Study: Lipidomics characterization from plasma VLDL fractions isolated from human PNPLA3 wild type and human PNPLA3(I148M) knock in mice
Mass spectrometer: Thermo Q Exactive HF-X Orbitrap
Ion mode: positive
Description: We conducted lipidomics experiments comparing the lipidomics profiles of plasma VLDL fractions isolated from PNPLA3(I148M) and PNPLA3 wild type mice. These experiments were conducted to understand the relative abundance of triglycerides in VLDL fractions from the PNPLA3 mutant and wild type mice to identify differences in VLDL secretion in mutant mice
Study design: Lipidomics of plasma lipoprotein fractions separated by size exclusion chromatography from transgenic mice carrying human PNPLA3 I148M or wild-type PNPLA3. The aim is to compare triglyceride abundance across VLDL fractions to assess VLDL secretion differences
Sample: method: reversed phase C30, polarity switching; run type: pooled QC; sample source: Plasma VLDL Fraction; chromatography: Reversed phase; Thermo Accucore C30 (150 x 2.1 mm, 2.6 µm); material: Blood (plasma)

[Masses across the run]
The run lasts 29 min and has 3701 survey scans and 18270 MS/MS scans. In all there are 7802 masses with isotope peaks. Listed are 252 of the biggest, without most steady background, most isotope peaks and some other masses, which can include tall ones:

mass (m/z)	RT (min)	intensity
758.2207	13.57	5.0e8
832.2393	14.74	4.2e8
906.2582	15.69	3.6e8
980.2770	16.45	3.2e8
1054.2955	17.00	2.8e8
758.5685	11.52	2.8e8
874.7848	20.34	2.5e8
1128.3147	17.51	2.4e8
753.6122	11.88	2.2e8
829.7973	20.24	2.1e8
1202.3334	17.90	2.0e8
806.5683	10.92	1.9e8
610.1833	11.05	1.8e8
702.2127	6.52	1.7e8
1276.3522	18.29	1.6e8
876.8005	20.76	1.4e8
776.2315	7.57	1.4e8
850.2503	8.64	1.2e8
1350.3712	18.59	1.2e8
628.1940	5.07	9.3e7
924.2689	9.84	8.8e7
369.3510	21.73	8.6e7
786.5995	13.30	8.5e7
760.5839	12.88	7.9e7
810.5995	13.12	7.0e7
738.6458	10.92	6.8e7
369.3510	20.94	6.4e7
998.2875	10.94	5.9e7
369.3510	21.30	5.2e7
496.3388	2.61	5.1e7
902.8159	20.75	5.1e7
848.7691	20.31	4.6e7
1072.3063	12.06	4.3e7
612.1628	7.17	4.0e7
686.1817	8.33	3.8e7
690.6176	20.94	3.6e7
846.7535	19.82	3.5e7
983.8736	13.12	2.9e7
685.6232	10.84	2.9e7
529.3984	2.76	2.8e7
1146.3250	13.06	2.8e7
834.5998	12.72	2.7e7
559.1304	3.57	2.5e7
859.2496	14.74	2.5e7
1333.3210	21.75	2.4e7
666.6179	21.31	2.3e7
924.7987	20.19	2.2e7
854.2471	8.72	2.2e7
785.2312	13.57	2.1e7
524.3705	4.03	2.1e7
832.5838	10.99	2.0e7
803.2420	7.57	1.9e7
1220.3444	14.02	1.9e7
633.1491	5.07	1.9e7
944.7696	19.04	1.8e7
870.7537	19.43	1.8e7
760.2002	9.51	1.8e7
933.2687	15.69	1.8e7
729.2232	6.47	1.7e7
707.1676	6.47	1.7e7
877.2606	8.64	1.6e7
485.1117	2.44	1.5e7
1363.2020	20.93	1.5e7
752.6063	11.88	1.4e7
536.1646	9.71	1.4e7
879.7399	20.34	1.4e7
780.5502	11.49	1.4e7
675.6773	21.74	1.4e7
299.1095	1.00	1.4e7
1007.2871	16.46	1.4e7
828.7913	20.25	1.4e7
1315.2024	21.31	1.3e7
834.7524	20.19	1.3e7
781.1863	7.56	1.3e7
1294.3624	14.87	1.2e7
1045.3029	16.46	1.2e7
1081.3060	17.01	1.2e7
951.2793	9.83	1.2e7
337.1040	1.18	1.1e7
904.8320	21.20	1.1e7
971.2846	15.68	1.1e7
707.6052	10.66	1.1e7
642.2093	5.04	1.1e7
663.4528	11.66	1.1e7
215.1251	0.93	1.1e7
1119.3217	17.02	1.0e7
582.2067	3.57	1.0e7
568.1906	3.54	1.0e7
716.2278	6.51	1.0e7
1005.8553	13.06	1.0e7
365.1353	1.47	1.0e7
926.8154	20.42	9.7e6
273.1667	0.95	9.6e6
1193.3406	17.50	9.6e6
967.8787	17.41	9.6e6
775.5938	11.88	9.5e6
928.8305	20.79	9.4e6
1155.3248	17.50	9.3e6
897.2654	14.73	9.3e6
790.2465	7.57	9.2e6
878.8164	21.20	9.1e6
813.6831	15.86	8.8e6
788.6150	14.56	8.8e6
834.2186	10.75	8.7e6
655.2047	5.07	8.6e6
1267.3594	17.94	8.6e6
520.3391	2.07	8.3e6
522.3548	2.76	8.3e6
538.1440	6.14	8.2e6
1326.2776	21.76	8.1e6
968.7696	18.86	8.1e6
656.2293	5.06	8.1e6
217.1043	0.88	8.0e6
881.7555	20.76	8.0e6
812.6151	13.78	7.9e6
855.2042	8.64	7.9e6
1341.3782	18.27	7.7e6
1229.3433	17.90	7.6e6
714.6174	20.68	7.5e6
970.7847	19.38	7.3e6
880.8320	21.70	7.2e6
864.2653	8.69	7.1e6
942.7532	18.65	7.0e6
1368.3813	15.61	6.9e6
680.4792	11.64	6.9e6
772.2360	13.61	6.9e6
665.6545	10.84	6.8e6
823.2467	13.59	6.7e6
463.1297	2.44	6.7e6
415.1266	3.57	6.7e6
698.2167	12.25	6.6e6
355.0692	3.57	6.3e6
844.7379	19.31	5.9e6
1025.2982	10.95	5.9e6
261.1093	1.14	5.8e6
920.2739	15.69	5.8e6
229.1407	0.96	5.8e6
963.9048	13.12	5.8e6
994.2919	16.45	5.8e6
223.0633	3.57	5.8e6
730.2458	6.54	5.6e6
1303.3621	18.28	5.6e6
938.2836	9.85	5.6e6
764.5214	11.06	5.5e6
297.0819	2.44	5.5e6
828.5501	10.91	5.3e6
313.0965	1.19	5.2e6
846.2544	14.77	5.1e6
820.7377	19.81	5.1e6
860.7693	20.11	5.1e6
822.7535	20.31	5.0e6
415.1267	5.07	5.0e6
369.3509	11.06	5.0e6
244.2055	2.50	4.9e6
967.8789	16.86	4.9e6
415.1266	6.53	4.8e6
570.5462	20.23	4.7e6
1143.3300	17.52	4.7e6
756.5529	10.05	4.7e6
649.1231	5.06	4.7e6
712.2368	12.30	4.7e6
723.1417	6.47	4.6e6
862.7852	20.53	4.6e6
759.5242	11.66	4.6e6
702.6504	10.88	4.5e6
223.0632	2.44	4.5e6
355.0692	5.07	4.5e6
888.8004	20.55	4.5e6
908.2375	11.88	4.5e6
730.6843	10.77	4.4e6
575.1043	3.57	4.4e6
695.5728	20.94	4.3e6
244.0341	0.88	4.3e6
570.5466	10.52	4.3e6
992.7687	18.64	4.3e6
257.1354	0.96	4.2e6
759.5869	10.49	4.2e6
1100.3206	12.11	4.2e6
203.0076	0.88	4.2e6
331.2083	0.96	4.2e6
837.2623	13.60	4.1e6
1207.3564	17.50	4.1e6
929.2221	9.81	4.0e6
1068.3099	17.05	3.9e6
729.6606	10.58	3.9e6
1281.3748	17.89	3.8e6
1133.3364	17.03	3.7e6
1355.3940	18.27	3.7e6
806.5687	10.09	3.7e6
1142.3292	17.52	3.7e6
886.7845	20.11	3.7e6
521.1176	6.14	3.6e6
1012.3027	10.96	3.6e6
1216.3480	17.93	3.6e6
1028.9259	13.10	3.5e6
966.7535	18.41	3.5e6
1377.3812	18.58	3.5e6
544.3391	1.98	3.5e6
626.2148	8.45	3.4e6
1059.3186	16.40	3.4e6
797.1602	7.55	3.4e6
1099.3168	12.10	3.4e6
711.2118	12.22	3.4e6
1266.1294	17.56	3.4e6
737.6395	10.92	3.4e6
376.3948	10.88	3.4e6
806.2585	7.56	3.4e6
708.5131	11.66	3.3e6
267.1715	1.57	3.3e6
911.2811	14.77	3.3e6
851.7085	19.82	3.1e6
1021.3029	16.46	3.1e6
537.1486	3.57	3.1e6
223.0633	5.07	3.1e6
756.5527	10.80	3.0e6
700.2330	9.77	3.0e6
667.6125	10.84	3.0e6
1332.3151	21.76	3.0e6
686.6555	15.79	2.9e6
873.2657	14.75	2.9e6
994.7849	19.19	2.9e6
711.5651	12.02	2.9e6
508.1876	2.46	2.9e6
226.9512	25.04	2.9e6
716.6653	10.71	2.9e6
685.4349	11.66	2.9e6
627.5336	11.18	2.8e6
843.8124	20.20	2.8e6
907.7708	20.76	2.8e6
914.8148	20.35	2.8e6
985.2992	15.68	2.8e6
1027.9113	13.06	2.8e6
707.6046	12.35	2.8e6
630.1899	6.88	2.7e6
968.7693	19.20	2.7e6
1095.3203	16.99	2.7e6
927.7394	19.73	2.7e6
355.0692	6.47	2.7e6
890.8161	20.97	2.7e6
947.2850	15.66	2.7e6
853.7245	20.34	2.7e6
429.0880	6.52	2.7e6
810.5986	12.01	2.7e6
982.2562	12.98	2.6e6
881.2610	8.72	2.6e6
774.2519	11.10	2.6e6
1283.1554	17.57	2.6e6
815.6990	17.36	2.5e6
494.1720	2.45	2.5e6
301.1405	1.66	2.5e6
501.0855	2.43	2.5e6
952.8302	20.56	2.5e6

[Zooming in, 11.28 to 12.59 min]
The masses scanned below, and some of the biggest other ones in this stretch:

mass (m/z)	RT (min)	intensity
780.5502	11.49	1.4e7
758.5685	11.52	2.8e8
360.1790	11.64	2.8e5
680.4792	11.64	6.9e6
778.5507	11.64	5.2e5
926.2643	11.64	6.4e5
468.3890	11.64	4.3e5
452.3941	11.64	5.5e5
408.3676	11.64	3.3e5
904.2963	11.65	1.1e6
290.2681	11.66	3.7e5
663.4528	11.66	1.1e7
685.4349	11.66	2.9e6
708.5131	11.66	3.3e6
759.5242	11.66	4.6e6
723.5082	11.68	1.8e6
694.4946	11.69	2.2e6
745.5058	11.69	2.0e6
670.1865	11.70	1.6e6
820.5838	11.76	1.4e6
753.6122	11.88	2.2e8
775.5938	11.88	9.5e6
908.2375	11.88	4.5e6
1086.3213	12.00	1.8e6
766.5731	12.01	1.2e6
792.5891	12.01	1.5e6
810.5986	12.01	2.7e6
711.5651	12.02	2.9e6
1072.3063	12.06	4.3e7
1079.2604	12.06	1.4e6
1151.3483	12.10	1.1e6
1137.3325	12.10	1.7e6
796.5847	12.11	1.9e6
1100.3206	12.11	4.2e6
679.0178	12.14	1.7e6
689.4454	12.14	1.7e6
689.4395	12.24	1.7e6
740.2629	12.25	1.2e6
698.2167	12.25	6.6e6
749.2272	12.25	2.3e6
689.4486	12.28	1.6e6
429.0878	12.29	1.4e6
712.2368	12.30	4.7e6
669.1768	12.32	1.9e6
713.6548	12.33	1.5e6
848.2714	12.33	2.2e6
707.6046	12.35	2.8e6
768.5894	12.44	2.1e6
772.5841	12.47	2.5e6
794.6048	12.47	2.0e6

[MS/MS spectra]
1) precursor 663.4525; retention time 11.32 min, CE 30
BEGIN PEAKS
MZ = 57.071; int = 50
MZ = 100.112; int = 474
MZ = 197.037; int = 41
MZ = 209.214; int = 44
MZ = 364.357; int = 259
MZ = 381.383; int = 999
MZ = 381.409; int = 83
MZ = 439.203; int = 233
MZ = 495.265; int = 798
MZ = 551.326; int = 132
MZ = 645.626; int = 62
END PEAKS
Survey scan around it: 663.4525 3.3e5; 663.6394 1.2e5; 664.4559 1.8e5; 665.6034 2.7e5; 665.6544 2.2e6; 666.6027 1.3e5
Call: Ion C42H64O4P+, likely [M+H]+ of C42H63O4P; structure open.

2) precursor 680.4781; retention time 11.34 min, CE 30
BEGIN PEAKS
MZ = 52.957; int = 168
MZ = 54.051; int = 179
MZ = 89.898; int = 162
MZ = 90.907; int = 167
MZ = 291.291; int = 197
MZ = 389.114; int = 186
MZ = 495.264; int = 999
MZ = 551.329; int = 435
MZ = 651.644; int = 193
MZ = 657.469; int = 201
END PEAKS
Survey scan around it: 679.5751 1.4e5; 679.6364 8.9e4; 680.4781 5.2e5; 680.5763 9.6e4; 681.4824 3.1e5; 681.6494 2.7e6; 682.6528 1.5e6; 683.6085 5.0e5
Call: Ion formula probably C42H67NO4P+. This ion alone may not settle the call.

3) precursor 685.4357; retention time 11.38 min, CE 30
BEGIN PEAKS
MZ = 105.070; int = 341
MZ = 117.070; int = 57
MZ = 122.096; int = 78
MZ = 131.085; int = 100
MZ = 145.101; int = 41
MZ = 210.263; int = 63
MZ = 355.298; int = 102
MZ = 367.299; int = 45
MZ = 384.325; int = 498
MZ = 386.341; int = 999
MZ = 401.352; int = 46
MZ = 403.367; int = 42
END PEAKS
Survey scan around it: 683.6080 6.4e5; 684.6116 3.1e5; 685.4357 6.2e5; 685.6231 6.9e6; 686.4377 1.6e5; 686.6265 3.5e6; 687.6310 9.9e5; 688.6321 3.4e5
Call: Elutes with scan 1, and together they fit one molecule, C42H63O4P, as [M+H]+ there and [M+Na]+ here. The ion is then C42H63NaO4P+.

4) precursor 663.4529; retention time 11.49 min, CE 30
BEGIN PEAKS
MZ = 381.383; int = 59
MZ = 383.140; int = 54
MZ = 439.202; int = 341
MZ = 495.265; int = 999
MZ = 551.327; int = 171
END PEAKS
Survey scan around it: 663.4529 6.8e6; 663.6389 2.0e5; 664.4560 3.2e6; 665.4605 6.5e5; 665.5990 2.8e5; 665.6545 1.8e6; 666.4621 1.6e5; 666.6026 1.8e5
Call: [M+H]+ of C42H63O4P, probably Tris(2,4-di-tert-butylphenyl)phosphate, CC(C)(C)c1ccc(OP(=O)(Oc2ccc(C(C)(C)C)cc2C(C)(C)C)Oc2ccc(C(C)(C)C)cc2C(C)(C)C)c(C(C)(C)C)c1.

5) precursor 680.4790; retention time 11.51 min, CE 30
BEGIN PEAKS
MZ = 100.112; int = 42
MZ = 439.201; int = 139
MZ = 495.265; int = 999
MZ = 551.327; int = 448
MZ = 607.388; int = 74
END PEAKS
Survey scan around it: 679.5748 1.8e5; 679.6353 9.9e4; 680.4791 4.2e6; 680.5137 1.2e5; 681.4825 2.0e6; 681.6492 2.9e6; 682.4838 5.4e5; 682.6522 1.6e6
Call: [M+NH4]+ of C42H63O4P; best candidate, uncertain: Tris(2,4-di-tert-butylphenyl)phosphate, CC(C)(C)c1ccc(OP(=O)(Oc2ccc(C(C)(C)C)cc2C(C)(C)C)Oc2ccc(C(C)(C)C)cc2C(C)(C)C)c(C(C)(C)C)c1. Estimated probability 0.62.
Candidates for C42H63O4P [M+NH4]+, with the chance of each: Tris(2,4-di-tert-butylphenyl)phosphate, CC(C)(C)c1ccc(OP(=O)(Oc2ccc(C(C)(C)C)cc2C(C)(C)C)Oc2ccc(C(C)(C)C)cc2C(C)(C)C)c(C(C)(C)C)c1, p=62% | none of these, p=38%
Fragment ions: m/z 495.265 C30H40O4P+

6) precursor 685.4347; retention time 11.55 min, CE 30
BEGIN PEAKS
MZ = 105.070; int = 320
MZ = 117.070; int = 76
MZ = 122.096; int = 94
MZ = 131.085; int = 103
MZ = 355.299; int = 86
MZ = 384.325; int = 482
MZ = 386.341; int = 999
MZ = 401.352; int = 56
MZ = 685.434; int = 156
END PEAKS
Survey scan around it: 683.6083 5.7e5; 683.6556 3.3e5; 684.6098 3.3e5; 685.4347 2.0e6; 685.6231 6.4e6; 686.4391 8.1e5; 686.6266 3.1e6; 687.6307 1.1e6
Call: Comes out with scan 4, and together they fit one molecule, C42H63O4P, as [M+H]+ there and [M+Na]+ here. That would make the ion C42H63NaO4P+.

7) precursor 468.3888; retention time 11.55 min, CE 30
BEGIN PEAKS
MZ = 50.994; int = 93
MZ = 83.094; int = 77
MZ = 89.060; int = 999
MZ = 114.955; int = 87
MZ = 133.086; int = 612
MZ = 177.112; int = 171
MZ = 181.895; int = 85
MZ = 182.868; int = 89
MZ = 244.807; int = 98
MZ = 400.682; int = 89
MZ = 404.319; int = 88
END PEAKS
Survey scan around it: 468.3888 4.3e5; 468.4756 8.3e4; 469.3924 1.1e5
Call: Ion formula probably C24H54NO7+. This spectrum alone may not be enough to confirm it. Estimated probability 0.84.
Candidates for C24H50O7 [M+NH4]+, with the chance of each: CCCCCCCCCCOCC(C)OCC(C)OCCOCCOCCOCCO (in silico), p=11% | none of these, p=89%

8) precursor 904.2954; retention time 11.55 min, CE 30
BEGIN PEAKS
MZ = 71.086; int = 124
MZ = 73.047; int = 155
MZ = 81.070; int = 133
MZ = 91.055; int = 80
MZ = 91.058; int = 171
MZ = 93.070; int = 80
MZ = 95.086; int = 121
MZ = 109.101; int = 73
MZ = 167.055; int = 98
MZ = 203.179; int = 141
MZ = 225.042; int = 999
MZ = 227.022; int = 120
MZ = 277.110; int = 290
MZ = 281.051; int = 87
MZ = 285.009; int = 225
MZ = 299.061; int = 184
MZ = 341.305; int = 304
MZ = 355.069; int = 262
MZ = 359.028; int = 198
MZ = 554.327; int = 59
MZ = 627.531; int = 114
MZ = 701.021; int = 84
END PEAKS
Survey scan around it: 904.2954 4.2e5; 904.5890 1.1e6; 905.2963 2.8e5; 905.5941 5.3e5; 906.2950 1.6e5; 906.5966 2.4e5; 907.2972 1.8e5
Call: Small ions: 109.101 C8H13+, 95.086 C7H11+, 93.070 C7H9+, 91.055 C7H7+, 81.070 C6H9+, 71.086 C5H11+. No confident formula. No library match. The spectrum may be mixed.

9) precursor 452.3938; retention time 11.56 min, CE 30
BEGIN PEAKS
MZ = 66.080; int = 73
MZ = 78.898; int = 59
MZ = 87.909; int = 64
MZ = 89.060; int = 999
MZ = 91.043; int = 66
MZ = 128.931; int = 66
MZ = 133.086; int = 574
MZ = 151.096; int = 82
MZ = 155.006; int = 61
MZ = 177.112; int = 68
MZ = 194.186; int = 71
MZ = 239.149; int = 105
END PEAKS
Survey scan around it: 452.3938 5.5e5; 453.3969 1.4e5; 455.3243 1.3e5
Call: Tentatively CCCCCCCCCCCCCCOCCOCCOCCOCCOCCO or a related isomer (C24H50O6, [M+NH4]+). Estimated probability 0.52. Likely class: Organooxygen compounds.
Candidates for C24H50O6 [M+NH4]+, with the chance of each: CCCCCCCCCCCCCCOCCOCCOCCOCCOCCO, p=42% | none of these, p=58%
Fragment ions: m/z 239.149 C10H23O6+ | m/z 151.096 C6H15O4+

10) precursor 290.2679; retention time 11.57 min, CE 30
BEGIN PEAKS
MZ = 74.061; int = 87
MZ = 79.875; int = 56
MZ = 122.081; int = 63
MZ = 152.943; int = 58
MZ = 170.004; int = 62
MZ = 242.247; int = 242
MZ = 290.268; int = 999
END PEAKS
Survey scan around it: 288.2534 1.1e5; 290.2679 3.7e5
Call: Ion C16H36NO3+, likely [M+H]+ of C16H35NO3; structure open. Estimated probability 0.74.
Candidates for C16H35NO3 [M+H]+, with the chance of each: N,N-bis(2-hydroxyethyl)dodecan-1-amine oxide, CCCCCCCCCCCC[N+]([O-])(CCO)CCO, p=37% | none of these, p=63%
Fragment ions: m/z 290.268 C16H36NO3+ precursor | m/z 242.247 C15H32NO+ (loss of CH4O2) | m/z 122.081 C4H12NO3+ | m/z 74.061 C3H8NO+

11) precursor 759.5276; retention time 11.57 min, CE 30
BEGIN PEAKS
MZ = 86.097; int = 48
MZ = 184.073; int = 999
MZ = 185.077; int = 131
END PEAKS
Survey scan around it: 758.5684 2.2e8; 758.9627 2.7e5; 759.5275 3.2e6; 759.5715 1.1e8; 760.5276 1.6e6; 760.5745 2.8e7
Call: Formula candidates: C40H76N2O9P+ 0.37. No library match. The spectrum may be mixed.

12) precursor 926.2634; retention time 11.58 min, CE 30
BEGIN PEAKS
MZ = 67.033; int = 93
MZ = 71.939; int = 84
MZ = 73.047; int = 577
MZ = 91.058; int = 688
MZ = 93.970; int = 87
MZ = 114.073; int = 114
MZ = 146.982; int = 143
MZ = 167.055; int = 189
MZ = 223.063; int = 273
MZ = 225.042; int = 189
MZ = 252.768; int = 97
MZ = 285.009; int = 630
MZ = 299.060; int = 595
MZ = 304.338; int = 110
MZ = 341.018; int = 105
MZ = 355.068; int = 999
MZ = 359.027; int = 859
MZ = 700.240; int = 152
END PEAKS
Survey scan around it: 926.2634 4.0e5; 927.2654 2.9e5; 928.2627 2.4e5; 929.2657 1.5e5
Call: Likely siloxane background ion. Estimated probability 0.95.

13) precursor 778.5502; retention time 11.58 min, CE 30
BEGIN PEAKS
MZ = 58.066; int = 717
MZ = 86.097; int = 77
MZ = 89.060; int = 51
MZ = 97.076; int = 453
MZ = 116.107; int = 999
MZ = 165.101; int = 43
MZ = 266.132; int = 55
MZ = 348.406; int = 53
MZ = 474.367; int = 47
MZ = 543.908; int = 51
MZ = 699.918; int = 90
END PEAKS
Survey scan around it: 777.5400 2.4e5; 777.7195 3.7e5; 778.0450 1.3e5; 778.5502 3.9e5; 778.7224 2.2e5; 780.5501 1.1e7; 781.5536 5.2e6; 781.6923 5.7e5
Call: Small ions: 116.107 C6H14NO+, 97.076 C5H9N2+, 89.060 C4H9O2+, 86.097 C5H12N+. No confident formula. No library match.

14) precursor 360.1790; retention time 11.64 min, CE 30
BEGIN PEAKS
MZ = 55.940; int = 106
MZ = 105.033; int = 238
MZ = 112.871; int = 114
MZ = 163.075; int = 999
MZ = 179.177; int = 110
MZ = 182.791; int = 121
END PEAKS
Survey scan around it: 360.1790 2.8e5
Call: Formula candidates: C20H26NO5+ 0.09. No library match.

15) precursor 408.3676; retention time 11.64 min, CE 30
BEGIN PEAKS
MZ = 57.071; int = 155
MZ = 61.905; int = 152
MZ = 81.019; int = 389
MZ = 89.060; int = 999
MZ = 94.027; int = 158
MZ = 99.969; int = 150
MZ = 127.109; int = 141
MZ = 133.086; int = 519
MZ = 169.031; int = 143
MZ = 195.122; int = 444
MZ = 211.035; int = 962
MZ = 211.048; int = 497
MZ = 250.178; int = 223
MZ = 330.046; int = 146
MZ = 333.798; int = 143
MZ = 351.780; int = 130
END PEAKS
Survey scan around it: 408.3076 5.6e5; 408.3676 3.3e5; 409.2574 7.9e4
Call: Ion formula probably C22H50NO5+. This spectrum alone may not be enough to confirm it. Estimated probability 0.74. The spectrum may be mixed.
Candidates for C22H46O5 [M+NH4]+, with the chance of each: 2-[2-[2-(2-tetradecoxyethoxy)ethoxy]ethoxy]ethanol, CCCCCCCCCCCCCCOCCOCCOCCOCCO, p=19% | none of these, p=81%
Fragment ions: m/z 195.122 C8H19O5+ | m/z 57.071 C4H9+

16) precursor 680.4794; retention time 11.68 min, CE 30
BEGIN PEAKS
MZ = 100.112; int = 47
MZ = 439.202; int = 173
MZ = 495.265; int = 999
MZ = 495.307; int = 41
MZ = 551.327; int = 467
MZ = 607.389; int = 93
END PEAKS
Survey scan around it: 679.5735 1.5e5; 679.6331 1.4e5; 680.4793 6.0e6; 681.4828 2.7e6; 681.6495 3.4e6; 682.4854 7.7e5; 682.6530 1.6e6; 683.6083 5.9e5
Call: [M+NH4]+ of C42H63O4P; best candidate, uncertain: Tris(2,4-di-tert-butylphenyl)phosphate, CC(C)(C)c1ccc(OP(=O)(Oc2ccc(C(C)(C)C)cc2C(C)(C)C)Oc2ccc(C(C)(C)C)cc2C(C)(C)C)c(C(C)(C)C)c1. Estimated probability 0.62.
Candidates for C42H63O4P [M+NH4]+, with the chance of each: Tris(2,4-di-tert-butylphenyl)phosphate, CC(C)(C)c1ccc(OP(=O)(Oc2ccc(C(C)(C)C)cc2C(C)(C)C)Oc2ccc(C(C)(C)C)cc2C(C)(C)C)c(C(C)(C)C)c1, p=62% | none of these, p=38%
Fragment ions: m/z 495.265 C30H40O4P+

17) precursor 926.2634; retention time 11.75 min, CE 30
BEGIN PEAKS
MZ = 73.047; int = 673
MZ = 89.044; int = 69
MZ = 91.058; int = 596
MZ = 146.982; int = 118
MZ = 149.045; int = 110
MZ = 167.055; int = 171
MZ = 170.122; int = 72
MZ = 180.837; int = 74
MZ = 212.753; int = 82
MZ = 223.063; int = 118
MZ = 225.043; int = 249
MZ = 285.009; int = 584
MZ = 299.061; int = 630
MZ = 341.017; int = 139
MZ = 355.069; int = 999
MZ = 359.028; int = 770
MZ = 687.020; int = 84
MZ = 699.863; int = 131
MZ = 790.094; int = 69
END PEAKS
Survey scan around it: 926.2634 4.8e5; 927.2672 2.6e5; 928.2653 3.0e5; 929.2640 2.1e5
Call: Likely siloxane background ion. Estimated probability 0.95.

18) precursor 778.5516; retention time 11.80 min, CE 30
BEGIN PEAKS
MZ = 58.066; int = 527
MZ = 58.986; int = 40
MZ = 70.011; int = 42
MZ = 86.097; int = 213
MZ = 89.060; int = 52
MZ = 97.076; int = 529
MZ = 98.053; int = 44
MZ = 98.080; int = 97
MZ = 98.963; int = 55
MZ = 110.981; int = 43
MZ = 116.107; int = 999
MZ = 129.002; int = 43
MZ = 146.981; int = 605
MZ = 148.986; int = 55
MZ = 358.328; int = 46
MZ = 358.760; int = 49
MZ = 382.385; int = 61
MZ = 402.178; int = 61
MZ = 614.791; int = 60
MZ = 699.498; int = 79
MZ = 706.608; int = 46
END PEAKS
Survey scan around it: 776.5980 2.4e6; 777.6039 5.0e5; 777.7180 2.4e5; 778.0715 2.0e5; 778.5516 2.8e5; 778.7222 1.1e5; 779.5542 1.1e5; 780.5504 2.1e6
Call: Small ions: 116.107 C6H14NO+, 97.076 C5H9N2+, 89.060 C4H9O2+, 86.097 C5H12N+. No confident formula. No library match. The spectrum may be mixed.

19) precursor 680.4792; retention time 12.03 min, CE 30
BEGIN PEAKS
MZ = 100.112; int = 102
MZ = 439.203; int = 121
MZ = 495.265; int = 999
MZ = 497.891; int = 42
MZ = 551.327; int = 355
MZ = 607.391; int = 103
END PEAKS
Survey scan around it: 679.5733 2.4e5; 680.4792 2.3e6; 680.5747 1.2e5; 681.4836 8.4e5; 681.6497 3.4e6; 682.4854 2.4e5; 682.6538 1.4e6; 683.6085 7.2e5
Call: [M+NH4]+ of C42H63O4P; best candidate, uncertain: Tris(2,4-di-tert-butylphenyl)phosphate, CC(C)(C)c1ccc(OP(=O)(Oc2ccc(C(C)(C)C)cc2C(C)(C)C)Oc2ccc(C(C)(C)C)cc2C(C)(C)C)c(C(C)(C)C)c1. Estimated probability 0.62.
Candidates for C42H63O4P [M+NH4]+, with the chance of each: Tris(2,4-di-tert-butylphenyl)phosphate, CC(C)(C)c1ccc(OP(=O)(Oc2ccc(C(C)(C)C)cc2C(C)(C)C)Oc2ccc(C(C)(C)C)cc2C(C)(C)C)c(C(C)(C)C)c1, p=62% | none of these, p=38%
Fragment ions: m/z 607.391 C38H56O4P+ (loss of C4H11N) | m/z 495.265 C30H40O4P+ | m/z 439.203 C26H32O4P+

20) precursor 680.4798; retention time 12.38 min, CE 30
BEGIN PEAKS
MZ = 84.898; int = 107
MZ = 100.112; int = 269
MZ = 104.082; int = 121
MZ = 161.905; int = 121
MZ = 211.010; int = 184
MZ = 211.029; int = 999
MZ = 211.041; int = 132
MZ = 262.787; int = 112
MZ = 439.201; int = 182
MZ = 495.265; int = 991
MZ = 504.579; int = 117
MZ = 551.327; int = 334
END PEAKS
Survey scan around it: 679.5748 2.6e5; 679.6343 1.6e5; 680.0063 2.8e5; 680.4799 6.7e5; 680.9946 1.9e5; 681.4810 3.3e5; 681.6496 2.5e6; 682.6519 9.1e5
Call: The ion is C42H67NO4P+. This ion alone may not settle the call.

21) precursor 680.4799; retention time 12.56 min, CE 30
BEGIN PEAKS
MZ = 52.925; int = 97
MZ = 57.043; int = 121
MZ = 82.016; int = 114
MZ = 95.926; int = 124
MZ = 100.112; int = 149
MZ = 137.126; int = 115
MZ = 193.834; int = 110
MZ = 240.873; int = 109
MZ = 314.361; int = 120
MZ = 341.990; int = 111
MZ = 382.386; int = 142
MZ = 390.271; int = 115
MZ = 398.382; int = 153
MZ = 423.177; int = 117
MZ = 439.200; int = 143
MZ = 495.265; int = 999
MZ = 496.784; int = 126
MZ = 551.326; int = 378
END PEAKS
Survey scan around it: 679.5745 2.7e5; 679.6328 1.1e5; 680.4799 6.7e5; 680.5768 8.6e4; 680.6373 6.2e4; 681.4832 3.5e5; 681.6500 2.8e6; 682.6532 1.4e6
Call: The ion is C42H67NO4P+. This ion alone may not settle the call.

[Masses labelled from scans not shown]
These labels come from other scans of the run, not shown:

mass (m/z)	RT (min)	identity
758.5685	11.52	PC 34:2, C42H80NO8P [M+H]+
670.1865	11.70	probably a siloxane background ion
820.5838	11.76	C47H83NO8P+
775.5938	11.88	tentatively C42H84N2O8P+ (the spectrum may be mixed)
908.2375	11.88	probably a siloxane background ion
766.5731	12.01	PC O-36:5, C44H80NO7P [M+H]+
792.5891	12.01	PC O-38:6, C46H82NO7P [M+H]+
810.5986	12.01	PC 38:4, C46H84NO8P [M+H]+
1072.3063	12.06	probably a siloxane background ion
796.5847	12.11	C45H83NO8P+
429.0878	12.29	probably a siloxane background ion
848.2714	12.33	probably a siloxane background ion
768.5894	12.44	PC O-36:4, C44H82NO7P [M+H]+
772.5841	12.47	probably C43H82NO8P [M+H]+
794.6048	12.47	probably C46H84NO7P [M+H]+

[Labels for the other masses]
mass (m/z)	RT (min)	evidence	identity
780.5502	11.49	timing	probably [M+Na]+ of the molecule that gives 758.5685 (PC 34:2)
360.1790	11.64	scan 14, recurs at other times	unlabelled (perhaps background, or a peak's tail)
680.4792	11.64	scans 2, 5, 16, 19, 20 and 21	tentatively Tris(2,4-di-tert-butylphenyl)phosphate, C42H63O4P [M+NH4]+, usually a lab contaminant
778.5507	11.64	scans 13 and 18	unlabelled
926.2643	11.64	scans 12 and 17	probably a siloxane background ion
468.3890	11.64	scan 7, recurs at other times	tentatively C24H54NO7+ (perhaps background, or a peak's tail)
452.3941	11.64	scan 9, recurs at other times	tentatively CCCCCCCCCCCCCCOCCOCCOCCOCCOCCO or an isomer, C24H50O6 [M+NH4]+, usually a lab contaminant (perhaps background, or a peak's tail)
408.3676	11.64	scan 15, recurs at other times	tentatively C22H50NO5+ (the spectrum may be mixed) (perhaps background, or a peak's tail)
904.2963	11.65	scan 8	unlabelled
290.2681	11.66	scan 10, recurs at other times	probably C16H35NO3 [M+H]+ (perhaps background, or a peak's tail)
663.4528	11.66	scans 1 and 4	likely Tris(2,4-di-tert-butylphenyl)phosphate, C42H63O4P [M+H]+, usually a lab contaminant
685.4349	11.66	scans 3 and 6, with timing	probably [M+Na]+ of the molecule that gives 663.4528 (likely Tris(2,4-di-tert-butylphenyl)phosphate), usually a lab contaminant
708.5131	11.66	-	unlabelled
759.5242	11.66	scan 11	unlabelled
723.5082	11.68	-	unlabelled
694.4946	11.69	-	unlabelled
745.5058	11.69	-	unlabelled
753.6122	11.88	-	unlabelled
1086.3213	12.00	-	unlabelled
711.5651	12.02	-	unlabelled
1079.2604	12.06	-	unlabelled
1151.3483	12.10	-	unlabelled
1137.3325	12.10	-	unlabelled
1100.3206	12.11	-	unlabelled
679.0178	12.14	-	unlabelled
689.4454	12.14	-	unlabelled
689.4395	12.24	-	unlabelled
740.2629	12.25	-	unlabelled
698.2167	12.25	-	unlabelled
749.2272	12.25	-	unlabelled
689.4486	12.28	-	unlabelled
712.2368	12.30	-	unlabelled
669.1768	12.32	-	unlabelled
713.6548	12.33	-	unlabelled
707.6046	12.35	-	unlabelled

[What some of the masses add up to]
- At 11.52 min, 2 masses probably come from one molecule, PC 34:2 (C42H80NO8P): 758.5685 [M+H]+ and 780.5502 [M+Na]+.
- At 11.66 min, 2 masses probably come from one molecule, likely Tris(2,4-di-tert-butylphenyl)phosphate (C42H63O4P), usually a lab contaminant: 663.4528 [M+H]+ and 685.4349 [M+Na]+.